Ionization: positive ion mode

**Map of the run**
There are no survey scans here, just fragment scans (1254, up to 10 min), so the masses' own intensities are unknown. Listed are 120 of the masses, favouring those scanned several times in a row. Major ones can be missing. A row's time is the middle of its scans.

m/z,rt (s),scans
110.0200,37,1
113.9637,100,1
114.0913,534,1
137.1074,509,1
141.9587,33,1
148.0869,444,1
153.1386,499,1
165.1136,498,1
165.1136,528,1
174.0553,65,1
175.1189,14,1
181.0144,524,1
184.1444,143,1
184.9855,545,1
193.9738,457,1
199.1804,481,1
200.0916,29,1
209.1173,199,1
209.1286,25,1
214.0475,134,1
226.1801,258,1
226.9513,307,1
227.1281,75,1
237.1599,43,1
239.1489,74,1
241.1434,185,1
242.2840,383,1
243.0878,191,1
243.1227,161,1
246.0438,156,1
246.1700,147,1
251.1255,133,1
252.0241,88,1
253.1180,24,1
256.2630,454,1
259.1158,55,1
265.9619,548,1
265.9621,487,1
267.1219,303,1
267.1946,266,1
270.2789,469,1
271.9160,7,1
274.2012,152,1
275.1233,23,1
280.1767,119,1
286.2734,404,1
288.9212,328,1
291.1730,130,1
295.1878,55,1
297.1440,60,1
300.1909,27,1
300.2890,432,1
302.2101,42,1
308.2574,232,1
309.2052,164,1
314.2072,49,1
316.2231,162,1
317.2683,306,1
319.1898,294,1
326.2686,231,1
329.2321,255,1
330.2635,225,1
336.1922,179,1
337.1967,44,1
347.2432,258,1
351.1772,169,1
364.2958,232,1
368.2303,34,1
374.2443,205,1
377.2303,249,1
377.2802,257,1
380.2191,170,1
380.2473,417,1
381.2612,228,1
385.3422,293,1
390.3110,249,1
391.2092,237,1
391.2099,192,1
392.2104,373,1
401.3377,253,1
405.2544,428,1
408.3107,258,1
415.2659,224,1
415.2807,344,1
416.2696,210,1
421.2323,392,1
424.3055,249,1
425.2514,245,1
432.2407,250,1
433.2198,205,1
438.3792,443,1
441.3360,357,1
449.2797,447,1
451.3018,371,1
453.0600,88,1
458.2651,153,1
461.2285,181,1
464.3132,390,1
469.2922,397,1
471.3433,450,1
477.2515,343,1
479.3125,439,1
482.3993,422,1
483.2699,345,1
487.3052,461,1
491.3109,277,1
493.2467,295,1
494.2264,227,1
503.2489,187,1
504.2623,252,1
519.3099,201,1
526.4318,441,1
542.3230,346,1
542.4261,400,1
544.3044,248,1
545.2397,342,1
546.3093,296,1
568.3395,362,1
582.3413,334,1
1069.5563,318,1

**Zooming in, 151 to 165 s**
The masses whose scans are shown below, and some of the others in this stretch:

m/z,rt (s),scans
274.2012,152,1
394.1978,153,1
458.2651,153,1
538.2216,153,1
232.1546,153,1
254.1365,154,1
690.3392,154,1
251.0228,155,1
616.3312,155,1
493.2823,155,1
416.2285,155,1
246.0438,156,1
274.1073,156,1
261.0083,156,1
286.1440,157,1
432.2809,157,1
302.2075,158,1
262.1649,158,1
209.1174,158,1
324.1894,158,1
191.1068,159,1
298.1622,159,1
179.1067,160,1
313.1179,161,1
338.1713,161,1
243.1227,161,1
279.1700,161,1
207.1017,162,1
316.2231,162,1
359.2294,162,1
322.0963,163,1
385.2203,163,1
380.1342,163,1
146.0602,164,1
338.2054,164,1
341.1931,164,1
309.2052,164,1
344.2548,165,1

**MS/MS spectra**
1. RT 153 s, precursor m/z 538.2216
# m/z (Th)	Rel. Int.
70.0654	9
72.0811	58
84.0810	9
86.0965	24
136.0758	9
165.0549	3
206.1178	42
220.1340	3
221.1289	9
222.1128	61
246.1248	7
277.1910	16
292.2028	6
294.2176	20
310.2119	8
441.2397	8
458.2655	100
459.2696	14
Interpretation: C25H36N3O8S+; most likely C25H35N3O8S as [M+H]+. No structure assigned.
Peak assignments: 70.0654 = C4H8N+; 72.0811 = C4H10N+; 84.0810 = C5H10N+; 86.0965 = C5H12N+; 136.0758 = C8H10NO+; 206.1178 = C12H16NO2+; 221.1289 = C12H17N2O2+; 222.1128 = C12H16NO3+; 246.1248 = C13H16N3O2+; 277.1910 = C16H25N2O2+; 292.2028 = C16H26N3O2+; 294.2176 = C16H28N3O2+; 310.2119 = C16H28N3O3+; 441.2397 = C25H33N2O5+ loss of H3NO3S; 458.2655 = C25H36N3O5+ loss of SO3

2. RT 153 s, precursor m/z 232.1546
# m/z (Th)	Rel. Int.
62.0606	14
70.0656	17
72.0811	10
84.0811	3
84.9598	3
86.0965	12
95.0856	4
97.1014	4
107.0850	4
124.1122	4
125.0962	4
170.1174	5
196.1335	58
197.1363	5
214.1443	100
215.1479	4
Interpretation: Ion formula C11H22NO4+; adduct and structure open.
Peak assignments: 62.0606 = C2H8NO+; 70.0656 = C4H8N+; 72.0811 = C4H10N+; 86.0965 = C5H12N+; 97.1014 = C7H13+; 124.1122 = C8H14N+; 170.1174 = C9H16NO2+ loss of C2H6O2; 196.1335 = C11H18NO2+ loss of 2 H2O; 214.1443 = C11H20NO3+ loss of H2O

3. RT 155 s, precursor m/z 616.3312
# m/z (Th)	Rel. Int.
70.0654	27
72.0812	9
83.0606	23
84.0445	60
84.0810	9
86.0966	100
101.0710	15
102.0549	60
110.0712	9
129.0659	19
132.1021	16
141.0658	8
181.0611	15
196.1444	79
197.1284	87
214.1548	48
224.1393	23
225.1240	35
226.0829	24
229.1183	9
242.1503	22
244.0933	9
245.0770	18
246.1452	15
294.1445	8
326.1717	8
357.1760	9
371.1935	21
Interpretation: C26H46N7O10+; most likely C26H45N7O10 as [M+H]+. No structure assigned.
Peak assignments: 70.0654 = C4H8N+; 72.0812 = C4H10N+; 83.0606 = C4H7N2+; 84.0445 = C4H6NO+; 84.0810 = C5H10N+; 86.0966 = C5H12N+; 101.0710 = C4H9N2O+; 102.0549 = C4H8NO2+; 110.0712 = C5H8N3+; 129.0659 = C5H9N2O2+; 132.1021 = C6H14NO2+; 141.0658 = C6H9N2O2+; 181.0611 = C8H9N2O3+; 196.1444 = C10H18N3O+; 197.1284 = C10H17N2O2+; 214.1548 = C10H20N3O2+; 224.1393 = C11H18N3O2+; 225.1240 = C11H17N2O3+; 229.1183 = C10H17N2O4+; 242.1503 = C11H20N3O3+; 245.0770 = C9H13N2O6+; 294.1445 = C14H20N3O4+; 371.1935 = C16H27N4O6+

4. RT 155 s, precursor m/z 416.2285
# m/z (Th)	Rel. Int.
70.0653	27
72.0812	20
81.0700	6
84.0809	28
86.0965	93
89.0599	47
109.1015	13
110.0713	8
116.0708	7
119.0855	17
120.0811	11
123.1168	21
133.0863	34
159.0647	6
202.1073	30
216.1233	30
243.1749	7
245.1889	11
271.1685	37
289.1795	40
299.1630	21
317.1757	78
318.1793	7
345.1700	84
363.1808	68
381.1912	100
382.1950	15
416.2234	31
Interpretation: Ion formula C20H34NO8+; adduct and structure open.
Peak assignments: 81.0700 = C6H9+; 89.0599 = C4H9O2+; 109.1015 = C8H13+; 119.0855 = C9H11+; 123.1168 = C9H15+; 133.0863 = C6H13O3+; 159.0647 = C7H11O4+; 202.1073 = C9H16NO4+; 216.1233 = C10H18NO4+; 243.1749 = C17H23O+; 245.1889 = C17H25O+; 271.1685 = C18H23O2+; 289.1795 = C18H25O3+; 299.1630 = C19H23O3+; 317.1757 = C19H25O4+; 345.1700 = C20H25O5+; 363.1808 = C20H27O6+ loss of 2 H2O + NH3; 381.1912 = C20H29O7+ loss of H2O + NH3; 416.2234 = C20H34NO8+ precursor

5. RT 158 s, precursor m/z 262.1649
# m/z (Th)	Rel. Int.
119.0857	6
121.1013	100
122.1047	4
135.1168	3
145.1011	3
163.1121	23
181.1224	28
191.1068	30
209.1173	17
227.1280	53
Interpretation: Ion formula C12H24NO5+; adduct and structure open.
Peak assignments: 119.0857 = C9H11+; 121.1013 = C9H13+; 163.1121 = C11H15O+; 181.1224 = C11H17O2+; 191.1068 = C12H15O2+; 209.1173 = C12H17O3+ loss of 2 H2O + NH3; 227.1280 = C12H19O4+ loss of H2O + NH3

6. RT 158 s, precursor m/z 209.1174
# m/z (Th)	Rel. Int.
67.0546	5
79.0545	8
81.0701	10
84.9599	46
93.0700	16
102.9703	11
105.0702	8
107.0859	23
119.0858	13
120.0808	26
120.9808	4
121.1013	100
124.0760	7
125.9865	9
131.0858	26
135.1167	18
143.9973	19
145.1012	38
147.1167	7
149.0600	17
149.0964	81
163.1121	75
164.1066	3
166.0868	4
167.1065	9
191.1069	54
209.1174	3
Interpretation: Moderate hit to 2-Methyl-3-methoxy-4-phenylbutyric acid, c1cccc(CC(OC)C(C)C(=O)O)c1; C12H16O3 as [M+H]+. The formula is firmer than the structure.
Peak assignments: 67.0546 = C5H7+; 79.0545 = C6H7+; 81.0701 = C6H9+; 93.0700 = C7H9+; 105.0702 = C8H9+; 107.0859 = C8H11+; 119.0858 = C9H11+ loss of C3H6O3; 121.1013 = C9H13+ loss of C3H4O3; 131.0858 = C10H11+ loss of C2H6O3; 135.1167 = C10H15+ loss of C2H2O3; 145.1012 = C11H13+ loss of CH2O2 + H2O; 149.0600 = C9H9O2+ loss of C3H8O; 149.0964 = C10H13O+ loss of C2H4O2; 163.1121 = C11H15O+ loss of CH2O2; 167.1065 = C10H15O2+ loss of C2H2O; 191.1069 = C12H15O2+ loss of H2O; 209.1174 = C12H17O3+ precursor

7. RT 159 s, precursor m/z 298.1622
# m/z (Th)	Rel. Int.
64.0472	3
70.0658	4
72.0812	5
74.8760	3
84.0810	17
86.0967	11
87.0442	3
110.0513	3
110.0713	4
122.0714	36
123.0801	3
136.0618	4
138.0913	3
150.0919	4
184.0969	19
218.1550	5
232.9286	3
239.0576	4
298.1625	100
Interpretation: By mass alone: 122.0714 C6H8N3+, 110.0713 C5H8N3+, 87.0442 C4H7O2+, 86.0967 C5H12N+, 84.0810 C5H10N+, 72.0812 C4H10N+, 70.0658 C4H8N+. No formula scored well. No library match.

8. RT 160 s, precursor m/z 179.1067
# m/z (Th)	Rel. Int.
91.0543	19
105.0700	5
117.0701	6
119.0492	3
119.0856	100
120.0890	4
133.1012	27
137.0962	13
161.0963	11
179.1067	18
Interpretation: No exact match. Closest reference: 3-hydroxy-4,6-nonadienoic acid, CCC=CC=CC(O)CC(=O)O ([M+H-H2O]+ 153.0910), shifted by +26.0157 (+C2H2). (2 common, 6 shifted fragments) That gives C11H15O2+. Reads as C2H2 more (two carbons and a double bond). The link is tentative.
Peak assignments: 91.0543 = C7H7+ loss of C4H8O2; 105.0700 = C8H9+ loss of C3H6O2; 117.0701 = C9H9+ loss of C2H6O2; 119.0856 = C9H11+ loss of C2H4O2; 133.1012 = C10H13+ loss of CH2O2; 137.0962 = C9H13O+ loss of C2H2O; 161.0963 = C11H13O+ loss of H2O; 179.1067 = C11H15O2+ precursor

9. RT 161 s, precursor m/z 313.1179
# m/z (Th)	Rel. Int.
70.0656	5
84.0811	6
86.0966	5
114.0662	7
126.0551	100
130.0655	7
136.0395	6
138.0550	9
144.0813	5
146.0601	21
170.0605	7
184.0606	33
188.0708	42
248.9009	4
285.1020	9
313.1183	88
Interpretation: [M+H]+ of C17H16N2O4; best candidate, uncertain: Calipyridone C, Cc1cc(O)cc(=O)n1C(Cc1c[nH]c2ccccc12)C(=O)O.
Peak assignments: 70.0656 = C4H8N+; 84.0811 = C5H10N+; 126.0551 = C6H8NO2+; 130.0655 = C9H8N+; 136.0395 = C7H6NO2+; 138.0550 = C7H8NO2+; 144.0813 = C10H10N+; 146.0601 = C9H8NO+; 170.0605 = C11H8NO+; 184.0606 = C8H10NO4+; 188.0708 = C11H10NO2+; 313.1183 = C17H17N2O4+ precursor
Structure candidates for C17H16N2O4 [M+H]+, most likely first: Calipyridone C, Cc1cc(O)cc(=O)n1C(Cc1c[nH]c2ccccc12)C(=O)O 0.51; not listed 0.49

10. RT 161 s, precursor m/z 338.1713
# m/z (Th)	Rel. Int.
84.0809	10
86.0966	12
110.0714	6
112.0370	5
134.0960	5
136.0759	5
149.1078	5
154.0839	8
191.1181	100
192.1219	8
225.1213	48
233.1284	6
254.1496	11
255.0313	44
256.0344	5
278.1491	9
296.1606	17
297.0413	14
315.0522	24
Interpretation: Ion formula probably C16H24N3O5+.
Peak assignments: 84.0809 = C5H10N+; 86.0966 = C5H12N+; 110.0714 = C5H8N3+; 134.0960 = C9H12N+; 136.0759 = C8H10NO+; 149.1078 = C9H13N2+; 191.1181 = C11H15N2O+; 233.1284 = C13H17N2O2+; 254.1496 = C12H20N3O3+ loss of C4H4O2; 278.1491 = C14H20N3O3+ loss of C2H4O2; 296.1606 = C14H22N3O4+ loss of C2H2O
Structure candidates for C16H23N3O5 [M+H]+, most likely first: Ala-Phe-Thr, CC(N)C(=O)NC(Cc1ccccc1)C(=O)NC(C(=O)O)C(C)O 0.10; Phe-Ala-Thr, CC(NC(=O)C(N)Cc1ccccc1)C(=O)NC(C(=O)O)C(C)O 0.05; COc1cc(N2CCN(C(=O)OC(C)(C)C)CC2)ccc1[N+](=O)[O-] 0.05; CNCC(=O)NC(Cc1ccccc1)C(=O)NC(C(=O)O)C(C)O (in silico) 0.04; not listed 0.76

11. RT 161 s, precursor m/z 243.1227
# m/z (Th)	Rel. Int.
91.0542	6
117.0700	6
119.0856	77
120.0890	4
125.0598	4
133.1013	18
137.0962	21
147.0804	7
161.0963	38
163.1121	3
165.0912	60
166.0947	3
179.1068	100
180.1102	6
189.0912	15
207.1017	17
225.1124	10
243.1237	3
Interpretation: C12H19O5+; most likely C12H18O5 as [M+H]+. No structure assigned.
Peak assignments: 91.0542 = C7H7+; 117.0700 = C9H9+; 119.0856 = C9H11+; 125.0598 = C7H9O2+; 133.1013 = C10H13+; 137.0962 = C9H13O+; 147.0804 = C10H11O+; 161.0963 = C11H13O+; 165.0912 = C10H13O2+ loss of C2H6O3; 179.1068 = C11H15O2+ loss of CH2O2 + H2O; 189.0912 = C12H13O2+ loss of 3 H2O; 207.1017 = C12H15O3+ loss of 2 H2O; 225.1124 = C12H17O4+ loss of H2O; 243.1237 = C12H19O5+ precursor

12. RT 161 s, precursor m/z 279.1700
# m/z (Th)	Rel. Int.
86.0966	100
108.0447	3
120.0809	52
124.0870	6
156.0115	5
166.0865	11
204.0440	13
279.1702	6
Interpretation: Likely H-Leu-Phe-OH, CC(C)CC(N)C(=O)NC(Cc1ccccc1)C(=O)O or a close isomer (C15H22N2O3, [M+H]+). Class: Carboxylic acids and derivatives.
Peak assignments: 86.0966 = C5H12N+; 120.0809 = C8H10N+; 166.0865 = C9H12NO2+; 279.1702 = C15H23N2O3+ precursor
Structure candidates for C15H22N2O3 [M+H]+, most likely first: H-Leu-Phe-OH, CC(C)CC(N)C(=O)NC(Cc1ccccc1)C(=O)O 0.41; H-Ile-Phe, CCC(C)C(N)C(=O)NC(Cc1ccccc1)C(=O)O 0.06; not listed 0.53

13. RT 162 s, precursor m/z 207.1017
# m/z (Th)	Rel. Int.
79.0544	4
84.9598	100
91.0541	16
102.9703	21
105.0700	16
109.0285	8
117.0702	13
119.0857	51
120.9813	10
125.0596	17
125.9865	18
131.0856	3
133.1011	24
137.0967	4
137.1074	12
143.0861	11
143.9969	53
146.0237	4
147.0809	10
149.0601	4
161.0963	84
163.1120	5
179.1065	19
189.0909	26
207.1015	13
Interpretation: Comes out with scan 11, and the two masses fit one molecule, C12H18O5, as [M+H]+ there and [M+H-2H2O]+ here. So this ion is probably C12H15O3+.
Peak assignments: 79.0544 = C6H7+; 91.0541 = C7H7+; 105.0700 = C8H9+; 109.0285 = C6H5O2+ loss of C6H10O; 117.0702 = C9H9+ loss of C3H6O3; 119.0857 = C9H11+ loss of C3H4O3; 125.0596 = C7H9O2+ loss of C5H6O; 133.1011 = C10H13+ loss of C2H2O3; 143.0861 = C11H11+ loss of CH2O2 + H2O; 147.0809 = C10H11O+ loss of C2H4O2; 149.0601 = C9H9O2+ loss of C3H6O; 161.0963 = C11H13O+ loss of CH2O2; 163.1120 = C11H15O+ loss of CO2; 179.1065 = C11H15O2+ loss of CO; 189.0909 = C12H13O2+ loss of H2O; 207.1015 = C12H15O3+ precursor
Structure candidates for C12H14O3 [M+H]+, most likely first: 4-methyl-2-oxatricyclo[6.3.1.04,12]dodec-7-ene-3,9-dione, CC12CCC=C3C(=O)CCC(OC1=O)C32 0.08; 3a,4,5,6,9,10-hexahydro-1H-benzo[d][1]benzofuran-2,8-dione, O=C1C=C2CCCC3OC(=O)CC23CC1 0.08; CC12CCC(=O)C1C1(C=CC(=O)O1)CC2 0.06; not listed 0.78

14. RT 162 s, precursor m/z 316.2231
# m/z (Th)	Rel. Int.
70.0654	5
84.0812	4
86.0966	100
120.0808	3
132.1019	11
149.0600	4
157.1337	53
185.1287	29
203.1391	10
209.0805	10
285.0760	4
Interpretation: C15H30N3O4+; most likely C15H29N3O4 as [M+H]+. No structure assigned.
Peak assignments: 70.0654 = C4H8N+; 84.0812 = C5H10N+; 86.0966 = C5H12N+; 132.1019 = C6H14NO2+; 149.0600 = C9H9O2+; 157.1337 = C8H17N2O+; 185.1287 = C9H17N2O2+; 203.1391 = C9H19N2O3+
Structure candidates for C15H29N3O4 [M+H]+, most likely first: Ala-Ile-Ile, CCC(C)C(NC(=O)C(NC(=O)C(C)N)C(C)CC)C(=O)O 0.08; Ala-Ile-Leu, CCC(C)C(NC(=O)C(C)N)C(=O)NC(CC(C)C)C(=O)O 0.06; Ala-Leu-Ile, CCC(C)C(NC(=O)C(CC(C)C)NC(=O)C(C)N)C(=O)O 0.05; Ala-Leu-Leu, CC(C)CC(NC(=O)C(CC(C)C)NC(=O)C(C)N)C(=O)O 0.03; not listed 0.78

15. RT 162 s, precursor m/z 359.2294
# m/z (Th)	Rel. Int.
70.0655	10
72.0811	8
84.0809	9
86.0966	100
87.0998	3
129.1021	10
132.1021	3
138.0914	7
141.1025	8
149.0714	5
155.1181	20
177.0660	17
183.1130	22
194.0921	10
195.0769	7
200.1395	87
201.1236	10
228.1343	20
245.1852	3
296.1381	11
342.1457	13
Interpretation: [M+H]+ of C16H30N4O5; a weak lead is Asn-Leu-Ile, CCC(C)C(NC(=O)C(CC(C)C)NC(=O)C(N)CC(N)=O)C(=O)O or something close to it. Class: Polypeptides.
Peak assignments: 70.0655 = C4H8N+; 72.0811 = C4H10N+; 84.0809 = C5H10N+; 86.0966 = C5H12N+; 129.1021 = C6H13N2O+; 138.0914 = C8H12NO+; 141.1025 = C7H13N2O+; 149.0714 = C8H9N2O+; 155.1181 = C8H15N2O+; 177.0660 = C9H9N2O2+; 183.1130 = C9H15N2O2+; 194.0921 = C9H12N3O2+; 195.0769 = C9H11N2O3+; 200.1395 = C9H18N3O2+; 201.1236 = C9H17N2O3+; 228.1343 = C10H18N3O3+

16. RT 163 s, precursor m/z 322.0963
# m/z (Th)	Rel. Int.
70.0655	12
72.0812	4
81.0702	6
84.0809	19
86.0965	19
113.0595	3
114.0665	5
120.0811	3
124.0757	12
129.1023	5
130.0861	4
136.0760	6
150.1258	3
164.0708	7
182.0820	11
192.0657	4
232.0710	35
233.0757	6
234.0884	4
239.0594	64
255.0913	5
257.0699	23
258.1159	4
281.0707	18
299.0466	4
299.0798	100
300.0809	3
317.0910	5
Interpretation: By mass alone: 136.0760 C8H10NO+, 129.1023 C6H13N2O+, 86.0965 C5H12N+, 84.0809 C5H10N+, 81.0702 C6H9+, 70.0655 C4H8N+. No formula scored well. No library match.

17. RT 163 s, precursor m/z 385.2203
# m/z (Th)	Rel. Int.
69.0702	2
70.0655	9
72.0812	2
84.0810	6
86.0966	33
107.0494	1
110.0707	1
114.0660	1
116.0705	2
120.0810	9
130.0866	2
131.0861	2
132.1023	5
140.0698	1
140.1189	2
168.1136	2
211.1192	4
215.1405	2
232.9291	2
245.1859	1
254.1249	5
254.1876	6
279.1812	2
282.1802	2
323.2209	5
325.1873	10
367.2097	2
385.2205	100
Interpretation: By mass alone: 132.1023 C6H14NO2+, 131.0861 C10H11+, 120.0810 C8H10N+, 116.0705 C5H10NO2+, 86.0966 C5H12N+, 84.0810 C5H10N+, 72.0812 C4H10N+, 70.0655 C4H8N+, 69.0702 C5H9+. No formula scored well. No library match.

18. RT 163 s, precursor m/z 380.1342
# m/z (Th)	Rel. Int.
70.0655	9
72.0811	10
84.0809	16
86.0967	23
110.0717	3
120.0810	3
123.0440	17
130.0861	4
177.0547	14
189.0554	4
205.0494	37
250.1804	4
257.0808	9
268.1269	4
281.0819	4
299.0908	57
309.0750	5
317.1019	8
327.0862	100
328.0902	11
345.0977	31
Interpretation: Ion formula C18H22NO8+; adduct and structure open.
Peak assignments: 123.0440 = C7H7O2+; 177.0547 = C10H9O3+; 205.0494 = C11H9O4+; 257.0808 = C15H13O4+; 299.0908 = C17H15O5+; 309.0750 = C18H13O5+; 317.1019 = C17H17O6+ loss of CH5NO2; 327.0862 = C18H15O6+ loss of 2 H2O + NH3; 345.0977 = C18H17O7+ loss of H2O + NH3

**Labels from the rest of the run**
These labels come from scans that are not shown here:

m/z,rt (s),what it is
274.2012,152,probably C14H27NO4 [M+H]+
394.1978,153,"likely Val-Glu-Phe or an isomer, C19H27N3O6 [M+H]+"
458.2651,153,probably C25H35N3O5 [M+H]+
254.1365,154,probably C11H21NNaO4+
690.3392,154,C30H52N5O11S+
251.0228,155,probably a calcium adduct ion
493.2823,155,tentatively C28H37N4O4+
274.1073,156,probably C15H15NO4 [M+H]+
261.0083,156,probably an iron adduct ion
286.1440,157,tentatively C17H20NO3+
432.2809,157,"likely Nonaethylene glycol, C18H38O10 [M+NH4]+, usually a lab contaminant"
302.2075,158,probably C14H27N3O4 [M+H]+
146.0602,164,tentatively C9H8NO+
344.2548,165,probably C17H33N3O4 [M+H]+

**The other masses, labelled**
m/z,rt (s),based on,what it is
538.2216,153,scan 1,probably C25H35N3O8S [M+H]+
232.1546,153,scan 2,C11H22NO4+
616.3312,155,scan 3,probably C26H45N7O10 [M+H]+
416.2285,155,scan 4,C20H34NO8+
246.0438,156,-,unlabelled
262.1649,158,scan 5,C12H24NO5+
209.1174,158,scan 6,"tentatively 2-Methyl-3-methoxy-4-phenylbutyric acid or an isomer, C12H16O3 [M+H]+"
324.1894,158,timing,probably [M+Na]+ of the molecule that gives 302.2075 (C14H27N3O4)
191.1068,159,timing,probably [M+H-H2O]+ of the molecule that gives 209.1174 (tentatively 2-Methyl-3-methoxy-4-phenylbutyric acid or an isomer)
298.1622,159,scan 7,unlabelled
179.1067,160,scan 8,C11H15O2+
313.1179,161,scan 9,"tentatively Calipyridone C, C17H16N2O4 [M+H]+"
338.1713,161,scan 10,tentatively C16H24N3O5+
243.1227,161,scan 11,probably C12H18O5 [M+H]+
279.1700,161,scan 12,"likely H-Leu-Phe-OH or an isomer, C15H22N2O3 [M+H]+"
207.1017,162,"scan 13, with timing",probably [M+H-2H2O]+ of the molecule that gives 243.1227 (C12H18O5)
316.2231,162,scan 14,probably C15H29N3O4 [M+H]+
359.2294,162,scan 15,"tentatively Asn-Leu-Ile or an isomer, C16H30N4O5 [M+H]+"
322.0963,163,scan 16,unlabelled
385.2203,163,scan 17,unlabelled
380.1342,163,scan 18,C18H22NO8+
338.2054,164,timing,probably [M+Na]+ of the molecule that gives 316.2231 (C15H29N3O4)
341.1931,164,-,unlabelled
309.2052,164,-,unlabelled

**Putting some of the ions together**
- At 158 s, 2 masses probably come from one molecule, C14H27N3O4: 302.2075 [M+H]+ and 324.1894 [M+Na]+.
- At 158 s, 2 masses probably come from one molecule, tentatively 2-Methyl-3-methoxy-4-phenylbutyric acid or an isomer (C12H16O3): 209.1174 [M+H]+ and 191.1068 [M+H-H2O]+.
- At 161 s, 2 masses probably come from one molecule, C12H18O5: 243.1227 [M+H]+ and 207.1017 [M+H-2H2O]+.
- At 162 s, 2 masses probably come from one molecule, C15H29N3O4: 316.2231 [M+H]+ and 338.2054 [M+Na]+.